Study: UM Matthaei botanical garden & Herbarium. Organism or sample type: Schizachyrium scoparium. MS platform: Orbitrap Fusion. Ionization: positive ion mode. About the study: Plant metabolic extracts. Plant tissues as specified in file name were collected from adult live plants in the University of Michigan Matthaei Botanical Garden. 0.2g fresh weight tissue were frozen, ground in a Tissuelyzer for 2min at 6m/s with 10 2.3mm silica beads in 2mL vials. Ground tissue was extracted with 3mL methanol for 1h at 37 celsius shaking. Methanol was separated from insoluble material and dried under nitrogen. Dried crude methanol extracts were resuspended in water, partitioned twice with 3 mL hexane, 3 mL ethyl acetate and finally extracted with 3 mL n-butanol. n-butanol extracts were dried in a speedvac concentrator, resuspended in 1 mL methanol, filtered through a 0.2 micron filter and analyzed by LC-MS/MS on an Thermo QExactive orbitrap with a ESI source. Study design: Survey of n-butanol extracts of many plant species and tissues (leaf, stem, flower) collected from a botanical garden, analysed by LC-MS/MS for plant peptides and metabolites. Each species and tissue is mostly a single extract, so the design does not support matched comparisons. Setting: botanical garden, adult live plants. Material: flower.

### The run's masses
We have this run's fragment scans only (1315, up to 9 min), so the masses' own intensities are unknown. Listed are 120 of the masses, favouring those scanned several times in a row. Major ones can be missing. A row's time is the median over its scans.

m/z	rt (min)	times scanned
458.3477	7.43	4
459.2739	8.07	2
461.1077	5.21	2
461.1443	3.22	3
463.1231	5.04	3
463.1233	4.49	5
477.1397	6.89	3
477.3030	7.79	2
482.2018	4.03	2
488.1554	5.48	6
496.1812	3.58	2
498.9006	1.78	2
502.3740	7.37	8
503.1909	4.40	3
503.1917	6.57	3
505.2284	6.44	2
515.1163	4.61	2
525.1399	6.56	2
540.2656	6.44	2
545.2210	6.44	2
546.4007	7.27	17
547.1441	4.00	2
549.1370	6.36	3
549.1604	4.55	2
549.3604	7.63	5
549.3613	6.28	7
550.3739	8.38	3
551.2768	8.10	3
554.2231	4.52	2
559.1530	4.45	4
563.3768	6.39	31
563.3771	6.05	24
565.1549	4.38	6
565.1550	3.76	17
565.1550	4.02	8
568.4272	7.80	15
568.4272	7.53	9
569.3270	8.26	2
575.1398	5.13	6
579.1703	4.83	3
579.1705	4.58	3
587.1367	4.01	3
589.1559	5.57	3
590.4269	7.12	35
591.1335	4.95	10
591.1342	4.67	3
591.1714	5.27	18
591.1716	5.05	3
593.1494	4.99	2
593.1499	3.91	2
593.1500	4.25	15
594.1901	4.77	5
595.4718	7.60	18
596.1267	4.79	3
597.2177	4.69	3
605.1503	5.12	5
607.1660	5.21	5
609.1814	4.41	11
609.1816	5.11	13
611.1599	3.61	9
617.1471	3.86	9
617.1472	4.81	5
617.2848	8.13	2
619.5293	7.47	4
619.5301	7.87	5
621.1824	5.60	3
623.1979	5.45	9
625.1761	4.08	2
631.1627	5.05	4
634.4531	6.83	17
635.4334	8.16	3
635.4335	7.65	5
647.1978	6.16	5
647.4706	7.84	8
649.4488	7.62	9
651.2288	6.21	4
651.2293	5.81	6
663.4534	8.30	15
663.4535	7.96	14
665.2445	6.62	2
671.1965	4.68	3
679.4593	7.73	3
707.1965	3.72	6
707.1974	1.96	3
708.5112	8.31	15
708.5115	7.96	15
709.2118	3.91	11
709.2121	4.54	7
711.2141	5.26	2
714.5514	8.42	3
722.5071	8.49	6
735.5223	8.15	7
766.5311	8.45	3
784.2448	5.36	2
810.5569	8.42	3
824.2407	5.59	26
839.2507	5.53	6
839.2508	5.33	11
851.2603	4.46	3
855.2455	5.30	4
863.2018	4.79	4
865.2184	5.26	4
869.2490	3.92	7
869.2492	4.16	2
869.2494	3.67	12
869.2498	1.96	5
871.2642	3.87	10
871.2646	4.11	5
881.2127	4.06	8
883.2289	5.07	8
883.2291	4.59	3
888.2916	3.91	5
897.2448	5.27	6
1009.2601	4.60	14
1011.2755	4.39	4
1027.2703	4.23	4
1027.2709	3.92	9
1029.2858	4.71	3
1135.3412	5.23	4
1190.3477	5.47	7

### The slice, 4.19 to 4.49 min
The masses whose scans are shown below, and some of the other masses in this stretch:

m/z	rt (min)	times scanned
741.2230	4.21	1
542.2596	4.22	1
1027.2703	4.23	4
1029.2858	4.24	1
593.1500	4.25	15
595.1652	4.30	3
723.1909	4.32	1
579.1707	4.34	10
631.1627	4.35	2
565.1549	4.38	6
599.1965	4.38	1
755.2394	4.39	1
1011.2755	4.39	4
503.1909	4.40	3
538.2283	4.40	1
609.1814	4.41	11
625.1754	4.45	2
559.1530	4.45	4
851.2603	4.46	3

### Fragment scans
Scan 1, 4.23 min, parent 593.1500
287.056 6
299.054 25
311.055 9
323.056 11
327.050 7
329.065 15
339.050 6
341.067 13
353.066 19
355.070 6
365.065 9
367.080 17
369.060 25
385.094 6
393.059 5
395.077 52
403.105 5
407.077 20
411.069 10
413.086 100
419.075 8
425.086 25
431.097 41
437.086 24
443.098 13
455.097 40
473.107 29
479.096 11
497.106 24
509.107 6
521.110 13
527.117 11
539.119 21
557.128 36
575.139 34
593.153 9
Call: Likely formula C27H28O15 ([M+H]+, ion C27H29O15+).
Assigned peaks:
- 287.056 C15H11O6+
- 299.054 C16H11O6+
- 311.055 C17H11O6+
- 323.056 C18H11O6+
- 327.050 C17H11O7+
- 329.065 C17H13O7+
- 339.050 C18H11O7+
- 341.067 C18H13O7+
- 353.066 C19H13O7+
- 365.065 C20H13O7+
- 369.060 C19H13O8+
- 385.094 C20H17O8+
- 395.077 C21H15O8+
- 403.105 C20H19O9+
- 413.086 C21H17O9+
- 425.086 C22H17O9+
- 431.097 C21H19O10+
- 443.098 C22H19O10+
- 455.097 C23H19O10+
- 473.107 C23H21O11+
- 479.096 C25H19O10+
- 497.106 C25H21O11+
- 509.107 C26H21O11+
- 521.110 C27H21O11+
- 527.117 C26H23O12+
- 539.119 C27H23O12+
- 557.128 C27H25O13+
- 575.139 C27H27O14+
- 593.153 C27H29O15+ precursor

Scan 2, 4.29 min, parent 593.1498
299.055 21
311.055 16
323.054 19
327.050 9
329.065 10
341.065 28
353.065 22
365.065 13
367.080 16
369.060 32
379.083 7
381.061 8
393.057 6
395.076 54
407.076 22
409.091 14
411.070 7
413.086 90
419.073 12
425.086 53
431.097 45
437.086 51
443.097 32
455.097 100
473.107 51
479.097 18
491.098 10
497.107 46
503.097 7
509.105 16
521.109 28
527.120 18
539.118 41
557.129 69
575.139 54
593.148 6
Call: Likely formula C27H28O15 ([M+H]+, ion C27H29O15+).
Assigned peaks:
- 299.055 C16H11O6+
- 311.055 C17H11O6+
- 323.054 C18H11O6+
- 327.050 C17H11O7+
- 329.065 C17H13O7+
- 341.065 C18H13O7+
- 353.065 C19H13O7+
- 365.065 C20H13O7+
- 367.080 C20H15O7+
- 369.060 C19H13O8+
- 379.083 C21H15O7+
- 381.061 C20H13O8+
- 395.076 C21H15O8+
- 409.091 C22H17O8+
- 411.070 C21H15O9+
- 413.086 C21H17O9+
- 425.086 C22H17O9+
- 431.097 C21H19O10+
- 443.097 C22H19O10+
- 455.097 C23H19O10+
- 473.107 C23H21O11+
- 479.097 C25H19O10+
- 491.098 C26H19O10+
- 497.107 C25H21O11+
- 503.097 C27H19O10+
- 521.109 C27H21O11+
- 527.120 C26H23O12+
- 539.118 C27H23O12+
- 557.129 C27H25O13+
- 575.139 C27H27O14+
- 593.148 C27H29O15+ precursor

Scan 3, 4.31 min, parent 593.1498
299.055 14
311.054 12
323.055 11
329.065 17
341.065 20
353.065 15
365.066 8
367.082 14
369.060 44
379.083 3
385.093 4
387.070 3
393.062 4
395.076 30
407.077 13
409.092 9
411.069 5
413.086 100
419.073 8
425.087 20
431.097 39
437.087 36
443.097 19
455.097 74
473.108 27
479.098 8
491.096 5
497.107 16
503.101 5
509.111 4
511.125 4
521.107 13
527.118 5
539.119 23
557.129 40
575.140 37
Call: Likely formula C27H28O15 ([M+H]+, ion C27H29O15+).
Assigned peaks:
- 299.055 C16H11O6+
- 311.054 C17H11O6+
- 323.055 C18H11O6+
- 329.065 C17H13O7+
- 341.065 C18H13O7+
- 353.065 C19H13O7+
- 365.066 C20H13O7+
- 367.082 C20H15O7+
- 369.060 C19H13O8+
- 395.076 C21H15O8+
- 409.092 C22H17O8+
- 411.069 C21H15O9+
- 413.086 C21H17O9+
- 425.087 C22H17O9+
- 431.097 C21H19O10+
- 443.097 C22H19O10+
- 455.097 C23H19O10+
- 473.108 C23H21O11+
- 479.098 C25H19O10+
- 491.096 C26H19O10+
- 497.107 C25H21O11+
- 509.111 C26H21O11+
- 521.107 C27H21O11+
- 527.118 C26H23O12+
- 539.119 C27H23O12+
- 557.129 C27H25O13+
- 575.140 C27H27O14+

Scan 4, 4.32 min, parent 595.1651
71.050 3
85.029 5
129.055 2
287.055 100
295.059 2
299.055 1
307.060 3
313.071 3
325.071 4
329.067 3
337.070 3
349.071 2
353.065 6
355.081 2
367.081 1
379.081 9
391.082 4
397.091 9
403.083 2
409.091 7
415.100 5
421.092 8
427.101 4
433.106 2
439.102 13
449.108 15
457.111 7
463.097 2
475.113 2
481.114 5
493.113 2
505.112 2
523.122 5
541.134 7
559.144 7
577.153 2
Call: Composition C27H31O15+; not identified further.
Assigned peaks:
- 85.029 C4H5O2+
- 287.055 C15H11O6+
- 325.071 C18H13O6+
- 353.065 C19H13O7+
- 397.091 C21H17O8+
- 427.101 C22H19O9+
- 449.108 C21H21O11+
- 457.111 C23H21O10+
- 481.114 C25H21O10+
- 523.122 C27H23O11+
- 541.134 C27H25O12+
- 559.144 C27H27O13+

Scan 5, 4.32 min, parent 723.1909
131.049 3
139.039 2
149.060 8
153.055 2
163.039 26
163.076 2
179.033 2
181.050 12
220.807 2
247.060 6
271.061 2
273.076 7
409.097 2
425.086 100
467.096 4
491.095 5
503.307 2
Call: Tentative composition C36H35O16+. Class: Flavonoids.
Assigned peaks:
- 149.060 C9H9O2+
- 163.039 C9H7O3+
- 181.050 C9H9O4+
- 247.060 C13H11O5+
- 273.076 C15H13O5+
- 425.086 C22H17O9+

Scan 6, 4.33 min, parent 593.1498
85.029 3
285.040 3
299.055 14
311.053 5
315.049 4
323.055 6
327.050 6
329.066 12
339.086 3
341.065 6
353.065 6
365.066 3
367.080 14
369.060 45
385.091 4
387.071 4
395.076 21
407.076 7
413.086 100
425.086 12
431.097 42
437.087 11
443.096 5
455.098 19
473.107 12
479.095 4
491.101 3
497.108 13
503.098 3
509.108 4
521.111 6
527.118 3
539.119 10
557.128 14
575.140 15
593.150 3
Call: Likely formula C27H28O15 ([M+H]+, ion C27H29O15+).
Assigned peaks:
- 299.055 C16H11O6+
- 323.055 C18H11O6+
- 327.050 C17H11O7+
- 329.066 C17H13O7+
- 341.065 C18H13O7+
- 353.065 C19H13O7+
- 367.080 C20H15O7+
- 369.060 C19H13O8+
- 395.076 C21H15O8+
- 413.086 C21H17O9+
- 425.086 C22H17O9+
- 431.097 C21H19O10+
- 443.096 C22H19O10+
- 455.098 C23H19O10+
- 473.107 C23H21O11+
- 497.108 C25H21O11+
- 521.111 C27H21O11+
- 539.119 C27H23O12+
- 557.128 C27H25O13+
- 575.140 C27H27O14+
- 593.150 C27H29O15+ precursor

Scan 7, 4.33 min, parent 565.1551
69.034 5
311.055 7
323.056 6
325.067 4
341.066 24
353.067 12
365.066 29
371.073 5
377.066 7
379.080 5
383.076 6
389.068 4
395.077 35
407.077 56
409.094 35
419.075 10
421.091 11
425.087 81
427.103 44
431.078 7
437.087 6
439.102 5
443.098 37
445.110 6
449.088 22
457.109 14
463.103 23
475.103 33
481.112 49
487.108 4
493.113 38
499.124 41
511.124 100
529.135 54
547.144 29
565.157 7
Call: Likely formula C26H28O14 ([M+H]+, ion C26H29O14+). Class: Flavonoids.
Possible structures for C26H28O14 [M+H]+ (probability):
- CC1OC(c2c(O)c(C3OCC(O)C(O)C3O)c3oc(-c4ccc(O)c(O)c4)cc(=O)c3c2O)C(O)C(O)C1O: 0.26
- CC1OC(c2c(O)c(C3OCC(O)C(O)C3O)c(O)c3c(=O)cc(-c4ccc(O)c(O)c4)oc23)C(O)C(O)C1O: 0.12
- none of these: 0.62
Assigned peaks:
- 69.034 C4H5O+
- 311.055 C17H11O6+
- 323.056 C18H11O6+
- 341.066 C18H13O7+
- 353.067 C19H13O7+
- 383.076 C20H15O8+
- 419.075 C23H15O8+
- 421.091 C23H17O8+
- 427.103 C22H19O9+
- 431.078 C24H15O8+
- 437.087 C23H17O9+
- 439.102 C23H19O9+
- 443.098 C22H19O10+
- 449.088 C24H17O9+
- 463.103 C25H19O9+
- 475.103 C26H19O9+
- 481.112 C25H21O10+
- 487.108 C20H23O14+
- 493.113 C26H21O10+
- 499.124 C25H23O11+
- 511.124 C26H23O11+
- 529.135 C26H25O12+
- 547.144 C26H27O13+
- 565.157 C26H29O14+ precursor

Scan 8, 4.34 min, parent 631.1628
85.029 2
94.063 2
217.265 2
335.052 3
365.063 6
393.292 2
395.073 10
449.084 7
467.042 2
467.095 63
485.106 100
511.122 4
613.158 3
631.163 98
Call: [M+Na]+ of C28H32O15; a weak lead is COc1cc(-c2cc(=O)c3c(O)c(C4OC(CO)C(O)C(O)C4OC4OC(C)C(O)C(O)C4O)c(O)cc3o2)ccc1O or something close to it.
Possible structures for C28H32O15 [M+Na]+ (probability):
- COc1cc(-c2cc(=O)c3c(O)c(C4OC(CO)C(O)C(O)C4OC4OC(C)C(O)C(O)C4O)c(O)cc3o2)ccc1O: 0.10
- none of these: 0.90
Assigned peaks:
- 365.063 C18H14NaO7+
- 395.073 C19H16NaO8+
- 449.084 C22H18NaO9+
- 467.095 C22H20NaO10+
- 485.106 C22H22NaO11+
- 631.163 C28H32NaO15+ precursor

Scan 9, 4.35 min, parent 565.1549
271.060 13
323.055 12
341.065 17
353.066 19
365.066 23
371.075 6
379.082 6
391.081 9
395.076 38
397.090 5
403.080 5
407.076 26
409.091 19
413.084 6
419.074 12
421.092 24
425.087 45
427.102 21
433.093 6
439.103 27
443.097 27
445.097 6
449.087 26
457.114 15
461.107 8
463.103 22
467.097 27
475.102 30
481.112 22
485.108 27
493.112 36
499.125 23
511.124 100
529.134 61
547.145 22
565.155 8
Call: Likely formula C26H28O14 ([M+H]+, ion C26H29O14+). Class: Flavonoids.
Possible structures for C26H28O14 [M+H]+ (probability):
- CC1OC(c2c(O)c(C3OCC(O)C(O)C3O)c3oc(-c4ccc(O)c(O)c4)cc(=O)c3c2O)C(O)C(O)C1O: 0.26
- CC1OC(c2c(O)c(C3OCC(O)C(O)C3O)c(O)c3c(=O)cc(-c4ccc(O)c(O)c4)oc23)C(O)C(O)C1O: 0.12
- none of these: 0.62
Assigned peaks:
- 271.060 C15H11O5+
- 323.055 C18H11O6+
- 341.065 C18H13O7+
- 353.066 C19H13O7+
- 371.075 C19H15O8+
- 403.080 C23H15O7+
- 421.092 C23H17O8+
- 427.102 C22H19O9+
- 433.093 C24H17O8+
- 439.103 C23H19O9+
- 443.097 C22H19O10+
- 445.097 C18H21O13+
- 449.087 C24H17O9+
- 457.114 C23H21O10+
- 461.107 C22H21O11+
- 463.103 C25H19O9+
- 467.097 C24H19O10+
- 475.102 C26H19O9+
- 481.112 C25H21O10+
- 485.108 C24H21O11+
- 493.112 C26H21O10+
- 499.125 C25H23O11+
- 511.124 C26H23O11+
- 529.134 C26H25O12+
- 547.145 C26H27O13+
- 565.155 C26H29O14+ precursor

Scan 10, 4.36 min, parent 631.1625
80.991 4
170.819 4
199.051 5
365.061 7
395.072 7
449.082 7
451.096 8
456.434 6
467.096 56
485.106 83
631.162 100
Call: [M+Na]+ of C28H32O15; a weak lead is COc1cc(-c2cc(=O)c3c(O)c(C4OC(CO)C(O)C(O)C4OC4OC(C)C(O)C(O)C4O)c(O)cc3o2)ccc1O or something close to it. Class: Flavonoids.
Possible structures for C28H32O15 [M+Na]+ (probability):
- COc1cc(-c2cc(=O)c3c(O)c(C4OC(CO)C(O)C(O)C4OC4OC(C)C(O)C(O)C4O)c(O)cc3o2)ccc1O: 0.10
- none of these: 0.90
Assigned peaks:
- 467.096 C22H20NaO10+
- 485.106 C22H22NaO11+
- 631.162 C28H32NaO15+ precursor

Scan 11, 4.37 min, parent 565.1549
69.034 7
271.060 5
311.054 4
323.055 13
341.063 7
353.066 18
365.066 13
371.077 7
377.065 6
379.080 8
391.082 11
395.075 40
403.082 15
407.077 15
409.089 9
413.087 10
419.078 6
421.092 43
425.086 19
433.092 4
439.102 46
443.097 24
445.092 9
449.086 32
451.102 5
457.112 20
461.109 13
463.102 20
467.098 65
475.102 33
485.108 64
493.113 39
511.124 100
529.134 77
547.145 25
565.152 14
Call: [M+H]+ of C26H28O14; a weak lead is CC1OC(c2c(O)c(C3OCC(O)C(O)C3O)c3oc(-c4ccc(O)c(O)c4)cc(=O)c3c2O)C(O)C(O)C1O or something close to it. Class: Flavonoids.
Possible structures for C26H28O14 [M+H]+ (probability):
- CC1OC(c2c(O)c(C3OCC(O)C(O)C3O)c3oc(-c4ccc(O)c(O)c4)cc(=O)c3c2O)C(O)C(O)C1O: 0.17
- CC1OC(c2c(O)c(C3OCC(O)C(O)C3O)c(O)c3c(=O)cc(-c4ccc(O)c(O)c4)oc23)C(O)C(O)C1O: 0.10
- none of these: 0.73
Assigned peaks:
- 69.034 C4H5O+
- 271.060 C15H11O5+
- 323.055 C18H11O6+
- 353.066 C19H13O7+
- 371.077 C19H15O8+
- 403.082 C23H15O7+
- 413.087 C21H17O9+
- 419.078 C23H15O8+
- 421.092 C23H17O8+
- 433.092 C24H17O8+
- 439.102 C23H19O9+
- 443.097 C22H19O10+
- 445.092 C25H17O8+
- 449.086 C24H17O9+
- 451.102 C24H19O9+
- 457.112 C23H21O10+
- 461.109 C22H21O11+
- 463.102 C25H19O9+
- 467.098 C24H19O10+
- 475.102 C26H19O9+
- 485.108 C24H21O11+
- 493.113 C26H21O10+
- 511.124 C26H23O11+
- 529.134 C26H25O12+
- 547.145 C26H27O13+
- 565.152 C26H29O14+ precursor

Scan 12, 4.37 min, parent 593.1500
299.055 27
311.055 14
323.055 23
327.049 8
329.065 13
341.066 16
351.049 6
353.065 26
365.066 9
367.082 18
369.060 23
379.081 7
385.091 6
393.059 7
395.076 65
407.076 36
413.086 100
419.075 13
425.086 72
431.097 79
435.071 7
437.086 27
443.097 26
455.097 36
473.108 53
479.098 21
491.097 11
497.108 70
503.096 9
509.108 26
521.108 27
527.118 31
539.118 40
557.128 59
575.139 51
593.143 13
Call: Likely formula C27H28O15 ([M+H]+, ion C27H29O15+).
Assigned peaks:
- 299.055 C16H11O6+
- 311.055 C17H11O6+
- 323.055 C18H11O6+
- 327.049 C17H11O7+
- 329.065 C17H13O7+
- 341.066 C18H13O7+
- 351.049 C19H11O7+
- 353.065 C19H13O7+
- 365.066 C20H13O7+
- 367.082 C20H15O7+
- 369.060 C19H13O8+
- 379.081 C21H15O7+
- 385.091 C20H17O8+
- 395.076 C21H15O8+
- 413.086 C21H17O9+
- 425.086 C22H17O9+
- 431.097 C21H19O10+
- 443.097 C22H19O10+
- 455.097 C23H19O10+
- 473.108 C23H21O11+
- 479.098 C25H19O10+
- 491.097 C26H19O10+
- 497.108 C25H21O11+
- 503.096 C27H19O10+
- 509.108 C26H21O11+
- 521.108 C27H21O11+
- 527.118 C26H23O12+
- 539.118 C27H23O12+
- 557.128 C27H25O13+
- 575.139 C27H27O14+

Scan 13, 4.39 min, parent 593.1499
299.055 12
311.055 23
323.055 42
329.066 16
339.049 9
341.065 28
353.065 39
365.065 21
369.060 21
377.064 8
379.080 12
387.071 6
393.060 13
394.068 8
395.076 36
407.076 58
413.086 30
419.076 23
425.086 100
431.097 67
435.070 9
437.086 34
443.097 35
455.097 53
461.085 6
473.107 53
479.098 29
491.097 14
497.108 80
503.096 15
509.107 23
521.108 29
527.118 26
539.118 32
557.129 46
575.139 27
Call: Likely formula C27H28O15 ([M+H]+, ion C27H29O15+).
Assigned peaks:
- 299.055 C16H11O6+
- 311.055 C17H11O6+
- 323.055 C18H11O6+
- 329.066 C17H13O7+
- 339.049 C18H11O7+
- 341.065 C18H13O7+
- 353.065 C19H13O7+
- 365.065 C20H13O7+
- 369.060 C19H13O8+
- 379.080 C21H15O7+
- 387.071 C19H15O9+
- 395.076 C21H15O8+
- 413.086 C21H17O9+
- 425.086 C22H17O9+
- 431.097 C21H19O10+
- 443.097 C22H19O10+
- 455.097 C23H19O10+
- 461.085 C25H17O9+
- 473.107 C23H21O11+
- 479.098 C25H19O10+
- 491.097 C26H19O10+
- 497.108 C25H21O11+
- 503.096 C27H19O10+
- 509.107 C26H21O11+
- 521.108 C27H21O11+
- 527.118 C26H23O12+
- 539.118 C27H23O12+
- 557.129 C27H25O13+
- 575.139 C27H27O14+

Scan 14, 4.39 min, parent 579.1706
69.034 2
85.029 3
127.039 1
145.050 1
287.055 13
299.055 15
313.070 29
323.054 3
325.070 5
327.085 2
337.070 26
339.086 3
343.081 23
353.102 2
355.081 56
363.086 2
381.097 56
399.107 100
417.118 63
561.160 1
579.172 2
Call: [M+H]+ of C27H30O14; a weak lead is Farobin a, CC1OC(c2c(OC3OC(CO)C(O)C(O)C3O)cc3oc(-c4ccc(O)c(O)c4)cc(=O)c3c2O)CC(O)C1O or something close to it.
Assigned peaks:
- 287.055 C15H11O6+
- 299.055 C16H11O6+
- 313.070 C17H13O6+
- 325.070 C18H13O6+
- 337.070 C19H13O6+
- 343.081 C18H15O7+
- 355.081 C19H15O7+
- 381.097 C21H17O7+
- 399.107 C21H19O8+
- 417.118 C21H21O9+
- 579.172 C27H31O14+ precursor

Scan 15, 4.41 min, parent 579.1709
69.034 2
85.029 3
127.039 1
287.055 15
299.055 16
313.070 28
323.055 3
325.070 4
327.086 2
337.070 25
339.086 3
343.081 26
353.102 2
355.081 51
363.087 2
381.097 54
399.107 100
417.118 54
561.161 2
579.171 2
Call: [M+H]+ of C27H30O14; a weak lead is Farobin a, CC1OC(c2c(OC3OC(CO)C(O)C(O)C3O)cc3oc(-c4ccc(O)c(O)c4)cc(=O)c3c2O)CC(O)C1O or something close to it. Class: Flavonoids.
Assigned peaks:
- 287.055 C15H11O6+
- 299.055 C16H11O6+
- 313.070 C17H13O6+
- 325.070 C18H13O6+
- 337.070 C19H13O6+
- 343.081 C18H15O7+
- 355.081 C19H15O7+
- 381.097 C21H17O7+
- 399.107 C21H19O8+
- 417.118 C21H21O9+
- 579.171 C27H31O14+ precursor

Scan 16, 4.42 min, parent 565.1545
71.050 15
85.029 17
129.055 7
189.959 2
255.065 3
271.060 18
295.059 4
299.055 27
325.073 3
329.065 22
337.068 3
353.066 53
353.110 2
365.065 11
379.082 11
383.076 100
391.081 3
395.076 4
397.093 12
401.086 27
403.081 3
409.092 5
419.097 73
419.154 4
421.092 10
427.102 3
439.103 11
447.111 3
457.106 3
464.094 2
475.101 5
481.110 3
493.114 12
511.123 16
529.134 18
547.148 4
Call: Likely formula C26H28O14 ([M+H]+, ion C26H29O14+). Class: Flavonoids.
Possible structures for C26H28O14 [M+H]+ (probability):
- CC1OC(OC2C(c3c(O)cc4oc(-c5ccc(O)c(O)c5)cc(=O)c4c3O)OC(CO)C2O)C(O)C(O)C1O: 0.06
- 6-C-[2-O-rhamnopyranosyl-(1''->2')]-xylopyranosylluteolin, CC1OC(OC2C(c3c(O)cc4oc(-c5ccc(O)c(O)c5)cc(=O)c4c3O)OCC(O)C2O)C(O)C(O)C1O: 0.04
- none of these: 0.90
Assigned peaks:
- 71.050 C4H7O+
- 85.029 C4H5O2+
- 129.055 C6H9O3+
- 271.060 C15H11O5+
- 299.055 C16H11O6+
- 329.065 C17H13O7+
- 353.066 C19H13O7+
- 383.076 C20H15O8+
- 397.093 C21H17O8+
- 401.086 C20H17O9+
- 419.097 C20H19O10+
- 421.092 C23H17O8+
- 439.103 C23H19O9+
- 475.101 C26H19O9+
- 493.114 C26H21O10+
- 511.123 C26H23O11+
- 529.134 C26H25O12+

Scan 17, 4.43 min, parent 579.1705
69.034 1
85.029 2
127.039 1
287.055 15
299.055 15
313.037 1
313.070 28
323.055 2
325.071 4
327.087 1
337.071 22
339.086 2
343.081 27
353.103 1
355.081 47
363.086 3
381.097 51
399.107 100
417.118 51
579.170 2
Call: [M+H]+ of C27H30O14; a weak lead is Farobin a, CC1OC(c2c(OC3OC(CO)C(O)C(O)C3O)cc3oc(-c4ccc(O)c(O)c4)cc(=O)c3c2O)CC(O)C1O or something close to it. Class: Flavonoids.
Assigned peaks:
- 287.055 C15H11O6+
- 299.055 C16H11O6+
- 313.070 C17H13O6+
- 325.071 C18H13O6+
- 337.071 C19H13O6+
- 343.081 C18H15O7+
- 355.081 C19H15O7+
- 381.097 C21H17O7+
- 399.107 C21H19O8+
- 417.118 C21H21O9+
- 579.170 C27H31O14+ precursor

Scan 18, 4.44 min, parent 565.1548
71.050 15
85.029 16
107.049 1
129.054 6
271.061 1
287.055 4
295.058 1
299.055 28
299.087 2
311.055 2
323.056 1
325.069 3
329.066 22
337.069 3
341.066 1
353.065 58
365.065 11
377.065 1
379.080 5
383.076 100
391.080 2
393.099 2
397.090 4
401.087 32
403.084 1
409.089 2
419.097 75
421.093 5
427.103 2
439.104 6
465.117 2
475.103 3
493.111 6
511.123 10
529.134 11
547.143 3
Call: Likely formula C26H28O14 ([M+H]+, ion C26H29O14+). Class: Flavonoids.
Possible structures for C26H28O14 [M+H]+ (probability):
- CC1OC(OC2C(c3c(O)cc4oc(-c5ccc(O)c(O)c5)cc(=O)c4c3O)OC(CO)C2O)C(O)C(O)C1O: 0.06
- 6-C-[2-O-rhamnopyranosyl-(1''->2')]-xylopyranosylluteolin, CC1OC(OC2C(c3c(O)cc4oc(-c5ccc(O)c(O)c5)cc(=O)c4c3O)OCC(O)C2O)C(O)C(O)C1O: 0.04
- none of these: 0.90
Assigned peaks:
- 71.050 C4H7O+
- 85.029 C4H5O2+
- 129.054 C6H9O3+
- 299.055 C16H11O6+
- 329.066 C17H13O7+
- 353.065 C19H13O7+
- 383.076 C20H15O8+
- 397.090 C21H17O8+
- 401.087 C20H17O9+
- 419.097 C20H19O10+
- 421.093 C23H17O8+
- 439.104 C23H19O9+
- 493.111 C26H21O10+
- 511.123 C26H23O11+
- 529.134 C26H25O12+

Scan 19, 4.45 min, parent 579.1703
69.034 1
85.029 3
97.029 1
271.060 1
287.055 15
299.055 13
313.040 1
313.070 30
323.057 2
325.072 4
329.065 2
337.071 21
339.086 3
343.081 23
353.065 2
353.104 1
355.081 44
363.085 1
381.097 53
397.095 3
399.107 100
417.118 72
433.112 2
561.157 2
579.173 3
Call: [M+H]+ of C27H30O14; a weak lead is Farobin a, CC1OC(c2c(OC3OC(CO)C(O)C(O)C3O)cc3oc(-c4ccc(O)c(O)c4)cc(=O)c3c2O)CC(O)C1O or something close to it. Class: Flavonoids.
Assigned peaks:
- 287.055 C15H11O6+
- 299.055 C16H11O6+
- 313.070 C17H13O6+
- 337.071 C19H13O6+
- 343.081 C18H15O7+
- 355.081 C19H15O7+
- 381.097 C21H17O7+
- 399.107 C21H19O8+
- 417.118 C21H21O9+
- 579.173 C27H31O14+ precursor

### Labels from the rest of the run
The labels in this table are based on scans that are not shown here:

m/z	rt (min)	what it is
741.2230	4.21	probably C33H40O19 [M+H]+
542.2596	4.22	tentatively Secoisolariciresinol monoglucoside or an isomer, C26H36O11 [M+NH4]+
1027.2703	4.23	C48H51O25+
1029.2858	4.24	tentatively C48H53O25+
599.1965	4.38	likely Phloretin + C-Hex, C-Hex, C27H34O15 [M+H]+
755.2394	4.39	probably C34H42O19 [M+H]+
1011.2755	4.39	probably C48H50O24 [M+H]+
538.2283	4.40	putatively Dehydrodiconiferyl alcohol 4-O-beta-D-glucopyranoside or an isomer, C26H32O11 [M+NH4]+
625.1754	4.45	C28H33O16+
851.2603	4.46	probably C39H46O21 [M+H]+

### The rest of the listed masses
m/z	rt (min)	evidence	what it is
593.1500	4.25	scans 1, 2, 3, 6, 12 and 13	probably C27H28O15 [M+H]+
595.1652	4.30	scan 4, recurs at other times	C27H31O15+ (perhaps background, or a peak's tail)
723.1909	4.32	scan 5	tentatively C36H35O16+
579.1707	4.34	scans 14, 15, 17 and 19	tentatively Farobin a or an isomer, C27H30O14 [M+H]+
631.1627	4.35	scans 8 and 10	tentatively COc1cc(-c2cc(=O)c3c(O)c(C4OC(CO)C(O)C(O)C4OC4OC(C)C(O)C(O)C4O)c(O)cc3o2)ccc1O or an isomer, C28H32O15 [M+Na]+
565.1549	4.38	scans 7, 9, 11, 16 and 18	tentatively CC1OC(c2c(O)c(C3OCC(O)C(O)C3O)c3oc(-c4ccc(O)c(O)c4)cc(=O)c3c2O)C(O)C(O)C1O or an isomer, C26H28O14 [M+H]+
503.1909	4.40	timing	probably [M+H-H2O]+ of the molecule that gives 538.2283 (C26H32O11)
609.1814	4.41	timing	probably [M+H]+ of the molecule that gives 631.1627 (C28H32O15)
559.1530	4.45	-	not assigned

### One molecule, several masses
- At 4.35 min, 2 masses probably come from one molecule, tentatively COc1cc(-c2cc(=O)c3c(O)c(C4OC(CO)C(O)C(O)C4OC4OC(C)C(O)C(O)C4O)c(O)cc3o2)ccc1O or an isomer (C28H32O15): 631.1627 [M+Na]+ and 609.1814 [M+H]+.
- At 4.40 min, 2 masses probably come from one molecule, putatively Dehydrodiconiferyl alcohol 4-O-beta-D-glucopyranoside or an isomer (C26H32O11): 538.2283 [M+NH4]+ and 503.1909 [M+H-H2O]+.